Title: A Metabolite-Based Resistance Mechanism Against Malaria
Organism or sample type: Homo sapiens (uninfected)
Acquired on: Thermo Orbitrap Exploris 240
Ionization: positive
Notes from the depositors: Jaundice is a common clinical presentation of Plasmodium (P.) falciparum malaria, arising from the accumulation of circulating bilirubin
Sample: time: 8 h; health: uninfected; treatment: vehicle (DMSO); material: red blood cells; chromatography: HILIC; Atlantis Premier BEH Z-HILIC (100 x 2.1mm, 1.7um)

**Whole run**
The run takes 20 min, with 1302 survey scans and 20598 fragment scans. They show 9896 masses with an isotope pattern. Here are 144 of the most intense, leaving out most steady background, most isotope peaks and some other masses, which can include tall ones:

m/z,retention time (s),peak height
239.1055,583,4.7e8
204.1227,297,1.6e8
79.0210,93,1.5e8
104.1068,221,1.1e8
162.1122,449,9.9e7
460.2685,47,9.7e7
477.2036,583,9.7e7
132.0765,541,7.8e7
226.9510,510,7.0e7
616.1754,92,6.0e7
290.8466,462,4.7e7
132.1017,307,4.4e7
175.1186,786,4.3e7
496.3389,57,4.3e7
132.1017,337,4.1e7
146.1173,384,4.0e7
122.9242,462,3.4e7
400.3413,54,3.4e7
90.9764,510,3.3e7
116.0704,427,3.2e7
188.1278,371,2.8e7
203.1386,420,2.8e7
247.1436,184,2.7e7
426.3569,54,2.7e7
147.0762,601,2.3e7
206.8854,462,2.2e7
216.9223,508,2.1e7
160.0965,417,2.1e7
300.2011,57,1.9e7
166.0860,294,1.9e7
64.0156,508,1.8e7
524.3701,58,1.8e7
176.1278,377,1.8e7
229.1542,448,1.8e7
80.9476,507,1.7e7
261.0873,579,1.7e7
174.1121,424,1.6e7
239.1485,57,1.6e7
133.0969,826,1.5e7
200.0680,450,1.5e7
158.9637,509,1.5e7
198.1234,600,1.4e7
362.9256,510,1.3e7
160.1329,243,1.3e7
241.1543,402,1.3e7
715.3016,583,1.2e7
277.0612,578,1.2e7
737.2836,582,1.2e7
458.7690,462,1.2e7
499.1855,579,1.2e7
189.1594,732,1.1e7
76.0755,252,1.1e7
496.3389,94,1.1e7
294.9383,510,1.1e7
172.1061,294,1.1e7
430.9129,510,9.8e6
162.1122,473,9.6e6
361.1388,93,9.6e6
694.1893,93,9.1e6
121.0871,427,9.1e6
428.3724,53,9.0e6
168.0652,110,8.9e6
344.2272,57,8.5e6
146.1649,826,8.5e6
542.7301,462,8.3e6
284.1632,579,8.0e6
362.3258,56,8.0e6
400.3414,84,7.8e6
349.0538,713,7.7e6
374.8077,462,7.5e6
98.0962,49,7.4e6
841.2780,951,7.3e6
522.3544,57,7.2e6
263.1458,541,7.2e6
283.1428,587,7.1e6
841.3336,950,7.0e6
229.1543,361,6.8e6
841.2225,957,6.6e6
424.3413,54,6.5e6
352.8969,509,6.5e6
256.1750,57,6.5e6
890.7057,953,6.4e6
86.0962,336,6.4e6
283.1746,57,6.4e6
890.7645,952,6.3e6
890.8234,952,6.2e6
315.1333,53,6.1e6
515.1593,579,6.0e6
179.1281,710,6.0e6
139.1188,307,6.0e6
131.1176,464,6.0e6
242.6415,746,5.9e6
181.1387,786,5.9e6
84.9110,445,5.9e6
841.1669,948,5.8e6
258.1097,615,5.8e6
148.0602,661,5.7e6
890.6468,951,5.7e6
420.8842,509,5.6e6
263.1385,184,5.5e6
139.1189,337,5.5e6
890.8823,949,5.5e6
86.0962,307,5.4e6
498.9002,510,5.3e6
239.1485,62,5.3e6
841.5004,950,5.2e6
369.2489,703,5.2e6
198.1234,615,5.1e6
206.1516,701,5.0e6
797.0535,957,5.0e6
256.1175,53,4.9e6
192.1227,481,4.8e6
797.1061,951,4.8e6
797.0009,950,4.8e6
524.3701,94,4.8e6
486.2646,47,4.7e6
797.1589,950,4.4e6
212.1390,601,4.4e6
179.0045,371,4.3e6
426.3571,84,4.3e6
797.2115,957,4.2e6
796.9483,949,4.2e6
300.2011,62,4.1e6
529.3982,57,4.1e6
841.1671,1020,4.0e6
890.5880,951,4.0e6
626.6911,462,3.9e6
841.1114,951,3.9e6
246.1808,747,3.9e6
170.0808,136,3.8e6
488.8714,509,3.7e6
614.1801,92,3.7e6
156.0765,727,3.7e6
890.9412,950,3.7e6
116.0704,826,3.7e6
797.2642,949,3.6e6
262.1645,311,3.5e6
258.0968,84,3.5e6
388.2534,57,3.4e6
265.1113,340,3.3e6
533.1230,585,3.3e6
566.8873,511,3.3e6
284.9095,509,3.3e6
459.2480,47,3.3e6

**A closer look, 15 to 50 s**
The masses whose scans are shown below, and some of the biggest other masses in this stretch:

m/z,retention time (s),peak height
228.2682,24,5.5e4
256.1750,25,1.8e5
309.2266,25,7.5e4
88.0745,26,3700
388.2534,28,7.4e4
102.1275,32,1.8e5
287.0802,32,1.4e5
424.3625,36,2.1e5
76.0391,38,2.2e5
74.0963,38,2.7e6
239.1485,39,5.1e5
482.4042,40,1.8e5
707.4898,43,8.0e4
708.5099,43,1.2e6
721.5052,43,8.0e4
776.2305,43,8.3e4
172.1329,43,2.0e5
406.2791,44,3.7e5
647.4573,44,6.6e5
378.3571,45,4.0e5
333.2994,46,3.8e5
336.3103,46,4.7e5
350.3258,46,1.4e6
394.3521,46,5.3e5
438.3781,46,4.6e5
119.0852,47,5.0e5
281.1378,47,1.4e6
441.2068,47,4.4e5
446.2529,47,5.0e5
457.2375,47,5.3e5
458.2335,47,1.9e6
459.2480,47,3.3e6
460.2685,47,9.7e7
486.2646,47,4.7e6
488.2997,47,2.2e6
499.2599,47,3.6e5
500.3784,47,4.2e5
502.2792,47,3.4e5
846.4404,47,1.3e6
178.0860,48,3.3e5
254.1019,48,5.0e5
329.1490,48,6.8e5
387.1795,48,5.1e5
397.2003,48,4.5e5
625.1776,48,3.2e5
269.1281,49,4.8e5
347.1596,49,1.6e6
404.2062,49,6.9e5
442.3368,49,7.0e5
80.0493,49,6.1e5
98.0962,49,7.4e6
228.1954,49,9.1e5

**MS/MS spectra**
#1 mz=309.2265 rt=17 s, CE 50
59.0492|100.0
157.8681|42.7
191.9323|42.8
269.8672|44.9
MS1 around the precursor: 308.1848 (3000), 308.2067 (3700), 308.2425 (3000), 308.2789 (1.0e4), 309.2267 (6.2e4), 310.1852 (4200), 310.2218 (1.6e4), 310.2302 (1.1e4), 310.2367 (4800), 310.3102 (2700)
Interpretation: Ion formula probably C15H33O6+. Much of the strong signal is not assigned to this ion.

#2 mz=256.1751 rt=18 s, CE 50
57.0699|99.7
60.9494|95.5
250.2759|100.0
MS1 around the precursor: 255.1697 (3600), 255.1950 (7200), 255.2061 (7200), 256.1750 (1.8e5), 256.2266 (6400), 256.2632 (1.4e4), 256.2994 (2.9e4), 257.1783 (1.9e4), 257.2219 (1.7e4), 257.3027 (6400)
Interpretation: Ion formula probably C10H26NO6+. Another ion of the same compound would help confirm this.

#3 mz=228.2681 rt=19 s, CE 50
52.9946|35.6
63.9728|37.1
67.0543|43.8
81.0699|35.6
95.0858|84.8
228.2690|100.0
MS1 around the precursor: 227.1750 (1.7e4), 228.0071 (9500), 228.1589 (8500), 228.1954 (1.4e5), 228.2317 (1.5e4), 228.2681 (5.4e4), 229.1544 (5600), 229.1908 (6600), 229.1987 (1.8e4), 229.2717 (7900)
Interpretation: Ion formula C15H34N+; adduct and structure open. The spectrum may be mixed.

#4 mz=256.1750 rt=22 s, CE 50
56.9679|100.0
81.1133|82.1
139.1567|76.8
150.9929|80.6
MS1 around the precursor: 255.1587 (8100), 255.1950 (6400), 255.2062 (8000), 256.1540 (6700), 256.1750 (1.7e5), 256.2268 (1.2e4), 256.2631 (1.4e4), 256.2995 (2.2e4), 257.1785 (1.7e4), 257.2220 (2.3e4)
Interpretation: Ion formula probably C10H26NO6+. Another ion of the same compound would help confirm this. Much of the strong signal is not assigned to this ion.

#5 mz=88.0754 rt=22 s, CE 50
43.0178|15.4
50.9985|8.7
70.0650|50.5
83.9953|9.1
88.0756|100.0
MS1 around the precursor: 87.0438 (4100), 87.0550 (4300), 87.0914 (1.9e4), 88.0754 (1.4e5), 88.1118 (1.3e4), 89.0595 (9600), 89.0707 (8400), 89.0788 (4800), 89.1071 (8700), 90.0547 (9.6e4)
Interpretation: Ion C4H10NO+, likely [M+H]+ of C4H9NO; structure open.
Chance of each structure for C4H9NO [M+H]+: 3-aminobut-3-en-2-ol, C=C(N)C(C)O: 0.10; 2-(1-Aziridinyl)ethanol, OCCN1CC1: 0.05; (1-methylaziridin-2-yl)methanol, CN1CC1CO: 0.04; not listed: 0.81
Fragment ions: 88.0756 precursor; 70.0650 C4H8N+ (loss of H2O); 43.0178 C2H3O+ (loss of C2H7N)

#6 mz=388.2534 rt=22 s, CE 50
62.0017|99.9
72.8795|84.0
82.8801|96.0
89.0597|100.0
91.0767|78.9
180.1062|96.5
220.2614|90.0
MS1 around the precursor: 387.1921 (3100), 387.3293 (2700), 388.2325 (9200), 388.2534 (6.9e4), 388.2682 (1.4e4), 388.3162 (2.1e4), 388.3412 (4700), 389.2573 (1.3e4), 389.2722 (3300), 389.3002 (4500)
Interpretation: Ion formula probably C16H38NO9+.

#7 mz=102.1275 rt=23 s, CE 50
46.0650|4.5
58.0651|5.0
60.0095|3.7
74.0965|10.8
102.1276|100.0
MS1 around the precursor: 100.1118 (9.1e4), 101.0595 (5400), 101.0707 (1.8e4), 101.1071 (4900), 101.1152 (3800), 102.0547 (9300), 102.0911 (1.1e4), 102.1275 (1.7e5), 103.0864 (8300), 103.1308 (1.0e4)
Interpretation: [M+H]+ of C6H15N; a weak lead is Triethylamine, CCN(CC)CC or something close to it. Likely class: Organonitrogen compounds.
Chance of each structure for C6H15N [M+H]+: Triethylamine, CCN(CC)CC: 0.47; not listed: 0.53
Fragment ions: 102.1276 precursor; 74.0965 C4H12N+ (loss of C2H4); 58.0651 C3H8N+ (loss of C3H8); 46.0650 C2H8N+ (loss of C4H8)

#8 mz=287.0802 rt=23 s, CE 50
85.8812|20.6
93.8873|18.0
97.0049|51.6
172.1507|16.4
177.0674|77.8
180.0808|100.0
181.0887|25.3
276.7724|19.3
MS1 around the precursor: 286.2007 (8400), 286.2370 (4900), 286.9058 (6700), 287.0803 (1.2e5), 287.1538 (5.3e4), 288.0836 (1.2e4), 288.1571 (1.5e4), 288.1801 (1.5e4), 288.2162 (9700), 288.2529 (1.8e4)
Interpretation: Ion formula probably C9H21O6P2+. This scan alone may not settle the call. Much of the strong signal is not assigned to this ion.

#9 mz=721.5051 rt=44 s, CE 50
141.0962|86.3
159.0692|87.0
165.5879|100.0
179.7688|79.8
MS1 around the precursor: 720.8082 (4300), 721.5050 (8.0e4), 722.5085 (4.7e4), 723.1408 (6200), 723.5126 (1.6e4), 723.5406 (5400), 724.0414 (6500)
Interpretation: Ion formula probably C44H70N2O4P+. Another ion of the same compound would help confirm this. Much of the strong signal is not assigned to this ion.

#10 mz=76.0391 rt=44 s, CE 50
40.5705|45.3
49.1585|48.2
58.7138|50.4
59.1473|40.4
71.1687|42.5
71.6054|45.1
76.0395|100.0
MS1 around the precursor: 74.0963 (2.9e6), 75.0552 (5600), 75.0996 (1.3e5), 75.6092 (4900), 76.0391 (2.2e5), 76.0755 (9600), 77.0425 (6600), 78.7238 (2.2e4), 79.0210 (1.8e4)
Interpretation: Ion formula probably C2H6NO2+. This scan alone may not settle the call. Much of the strong signal is not assigned to this ion.

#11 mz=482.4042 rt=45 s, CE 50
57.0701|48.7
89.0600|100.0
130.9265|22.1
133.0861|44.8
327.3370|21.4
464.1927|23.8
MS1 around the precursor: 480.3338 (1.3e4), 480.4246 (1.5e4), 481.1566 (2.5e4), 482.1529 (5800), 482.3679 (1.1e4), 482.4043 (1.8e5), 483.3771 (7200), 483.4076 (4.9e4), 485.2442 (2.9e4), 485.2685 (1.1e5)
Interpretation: Ion C25H56NO7+, likely [M+NH4]+ of C25H52O7; structure open. Likely class: Organooxygen compounds.
Chance of each structure for C25H52O7 [M+NH4]+: CCCCCCCCCCCCCOCCOCCOCCOCCOCCOCCO: 0.49; CC(C)CCCCCCCCCCOCCOCCOCCOCCOCCOCCO: 0.06; not listed: 0.45
Fragment ions: 57.0701 C4H9+

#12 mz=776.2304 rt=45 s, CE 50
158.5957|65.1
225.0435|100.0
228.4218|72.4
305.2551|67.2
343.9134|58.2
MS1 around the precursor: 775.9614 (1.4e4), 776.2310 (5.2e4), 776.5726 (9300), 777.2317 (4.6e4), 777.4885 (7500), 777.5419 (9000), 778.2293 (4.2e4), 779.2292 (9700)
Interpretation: Reads as siloxane background ion. This scan alone may not settle the call.

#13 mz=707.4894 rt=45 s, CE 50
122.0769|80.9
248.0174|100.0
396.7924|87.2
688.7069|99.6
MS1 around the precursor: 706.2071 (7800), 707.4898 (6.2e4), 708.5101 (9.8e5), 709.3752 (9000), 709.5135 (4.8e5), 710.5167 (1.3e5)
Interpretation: Ion formula probably C35H72NaO12+. Another ion of the same compound would help confirm this. Much of the strong signal is not assigned to this ion.

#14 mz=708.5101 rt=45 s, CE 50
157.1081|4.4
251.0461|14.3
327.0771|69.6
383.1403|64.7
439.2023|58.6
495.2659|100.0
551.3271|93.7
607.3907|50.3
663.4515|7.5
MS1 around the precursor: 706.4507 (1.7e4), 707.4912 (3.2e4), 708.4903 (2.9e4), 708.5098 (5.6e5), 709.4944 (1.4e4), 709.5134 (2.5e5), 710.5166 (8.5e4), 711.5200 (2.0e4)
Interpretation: Ranked ion formulas (unconfirmed): C44H71NO4P+, score 0.31.

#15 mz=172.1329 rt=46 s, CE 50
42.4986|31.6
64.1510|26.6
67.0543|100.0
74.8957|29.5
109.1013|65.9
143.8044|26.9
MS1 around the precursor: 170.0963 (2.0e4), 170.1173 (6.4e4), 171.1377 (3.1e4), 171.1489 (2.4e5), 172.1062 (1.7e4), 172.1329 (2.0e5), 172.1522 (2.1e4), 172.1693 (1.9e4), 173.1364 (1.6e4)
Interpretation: Ion formula C9H18NO2+; adduct and structure open.
Fragment ions: 109.1013 C8H13+ (loss of CH5NO2); 67.0543 C5H7+ (loss of C4H11NO2)

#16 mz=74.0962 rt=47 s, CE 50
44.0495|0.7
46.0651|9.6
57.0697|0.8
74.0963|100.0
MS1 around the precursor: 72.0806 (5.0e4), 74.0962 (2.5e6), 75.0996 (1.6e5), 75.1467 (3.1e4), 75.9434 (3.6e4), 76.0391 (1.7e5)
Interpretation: Ion formula C4H12N+; adduct and structure open. Likely class: Organonitrogen compounds. Possibly formed in the source.
Fragment ions: 74.0963 precursor; 57.0697 C4H9+ (loss of NH3); 46.0651 C2H8N+ (loss of C2H4); 44.0495 C2H6N+ (loss of C2H6)

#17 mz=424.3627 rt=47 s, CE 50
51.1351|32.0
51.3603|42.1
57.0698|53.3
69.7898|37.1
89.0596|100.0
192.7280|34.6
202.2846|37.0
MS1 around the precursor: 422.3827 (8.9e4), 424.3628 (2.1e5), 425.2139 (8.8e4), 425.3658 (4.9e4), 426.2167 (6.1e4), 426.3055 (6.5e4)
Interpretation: Ion formula probably C22H50NO6+. This scan alone may not settle the call. Much of the strong signal is not assigned to this ion.

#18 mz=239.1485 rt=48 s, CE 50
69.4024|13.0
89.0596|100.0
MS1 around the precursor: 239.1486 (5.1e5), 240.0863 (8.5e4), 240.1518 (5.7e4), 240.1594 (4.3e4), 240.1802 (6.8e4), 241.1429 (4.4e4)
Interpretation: Tentatively pentaethylene glycol, OCCOCCOCCOCCOCCO (C10H22O6, [M+H]+). This scan alone may not settle the call.
Chance of each structure for C10H22O6 [M+H]+: pentaethylene glycol, OCCOCCOCCOCCOCCO: 0.59; not listed: 0.41
Fragment ions: 89.0596 C4H9O2+ (loss of C6H14O4)

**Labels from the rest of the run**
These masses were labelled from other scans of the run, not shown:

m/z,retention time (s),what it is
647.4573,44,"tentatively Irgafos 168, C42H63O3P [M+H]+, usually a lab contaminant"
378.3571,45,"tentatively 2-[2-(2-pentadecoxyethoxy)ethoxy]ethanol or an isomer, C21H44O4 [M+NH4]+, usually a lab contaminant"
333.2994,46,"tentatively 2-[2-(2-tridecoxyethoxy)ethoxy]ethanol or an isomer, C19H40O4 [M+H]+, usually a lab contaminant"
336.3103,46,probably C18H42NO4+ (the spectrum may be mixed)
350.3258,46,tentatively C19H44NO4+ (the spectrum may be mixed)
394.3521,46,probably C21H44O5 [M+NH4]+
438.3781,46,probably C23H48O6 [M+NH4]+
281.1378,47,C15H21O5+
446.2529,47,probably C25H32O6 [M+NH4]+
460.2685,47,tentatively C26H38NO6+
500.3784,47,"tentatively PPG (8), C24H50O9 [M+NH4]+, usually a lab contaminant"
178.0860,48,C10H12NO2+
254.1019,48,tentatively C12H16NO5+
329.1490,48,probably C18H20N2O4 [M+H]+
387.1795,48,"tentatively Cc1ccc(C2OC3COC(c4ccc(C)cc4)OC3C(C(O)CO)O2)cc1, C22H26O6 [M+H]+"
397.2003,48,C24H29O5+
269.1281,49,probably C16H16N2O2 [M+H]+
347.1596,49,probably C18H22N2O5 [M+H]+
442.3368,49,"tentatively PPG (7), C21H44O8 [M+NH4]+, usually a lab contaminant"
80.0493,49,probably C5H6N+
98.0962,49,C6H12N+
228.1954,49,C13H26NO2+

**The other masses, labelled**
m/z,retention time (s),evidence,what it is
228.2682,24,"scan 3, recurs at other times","probably C15H34N+ (the spectrum may be mixed) (perhaps background, or a peak's tail)"
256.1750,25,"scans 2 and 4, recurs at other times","tentatively C10H26NO6+ (perhaps background, or a peak's tail)"
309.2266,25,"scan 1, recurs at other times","tentatively C15H33O6+ (the spectrum may be mixed) (perhaps background, or a peak's tail)"
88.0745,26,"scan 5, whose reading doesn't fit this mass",unknown
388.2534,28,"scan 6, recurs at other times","tentatively C16H38NO9+ (perhaps background, or a peak's tail)"
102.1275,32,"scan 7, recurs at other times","tentatively Triethylamine or an isomer, C6H15N [M+H]+, usually a lab contaminant (perhaps background, or a peak's tail)"
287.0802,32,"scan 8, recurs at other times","tentatively C9H21O6P2+ (the spectrum may be mixed) (perhaps background, or a peak's tail)"
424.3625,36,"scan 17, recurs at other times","tentatively C22H50NO6+ (the spectrum may be mixed) (perhaps background, or a peak's tail)"
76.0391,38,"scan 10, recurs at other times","tentatively C2H6NO2+ (the spectrum may be mixed) (perhaps background, or a peak's tail)"
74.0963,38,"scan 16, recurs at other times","C4H12N+ (perhaps background, or a peak's tail)"
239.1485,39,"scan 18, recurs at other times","tentatively pentaethylene glycol, C10H22O6 [M+H]+, usually a lab contaminant (perhaps background, or a peak's tail)"
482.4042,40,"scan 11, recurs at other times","probably C25H52O7 [M+NH4]+ (perhaps background, or a peak's tail)"
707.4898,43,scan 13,tentatively C35H72NaO12+ (the spectrum may be mixed)
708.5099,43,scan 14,unknown
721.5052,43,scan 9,tentatively C44H70N2O4P+ (the spectrum may be mixed)
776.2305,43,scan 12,probably a siloxane background ion
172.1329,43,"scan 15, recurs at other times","C9H18NO2+ (perhaps background, or a peak's tail)"
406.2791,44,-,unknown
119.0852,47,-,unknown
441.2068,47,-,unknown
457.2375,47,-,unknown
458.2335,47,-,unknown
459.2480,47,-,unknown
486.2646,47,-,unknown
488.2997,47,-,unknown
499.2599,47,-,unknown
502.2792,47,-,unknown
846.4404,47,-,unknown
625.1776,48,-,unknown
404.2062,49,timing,probably [M+NH4]+ of the molecule that gives 387.1795 (C22H26O6)

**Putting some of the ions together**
- At 48 s, 2 masses probably come from one molecule, tentatively Cc1ccc(C2OC3COC(c4ccc(C)cc4)OC3C(C(O)CO)O2)cc1 (C22H26O6): 387.1795 [M+H]+ and 404.2062 [M+NH4]+.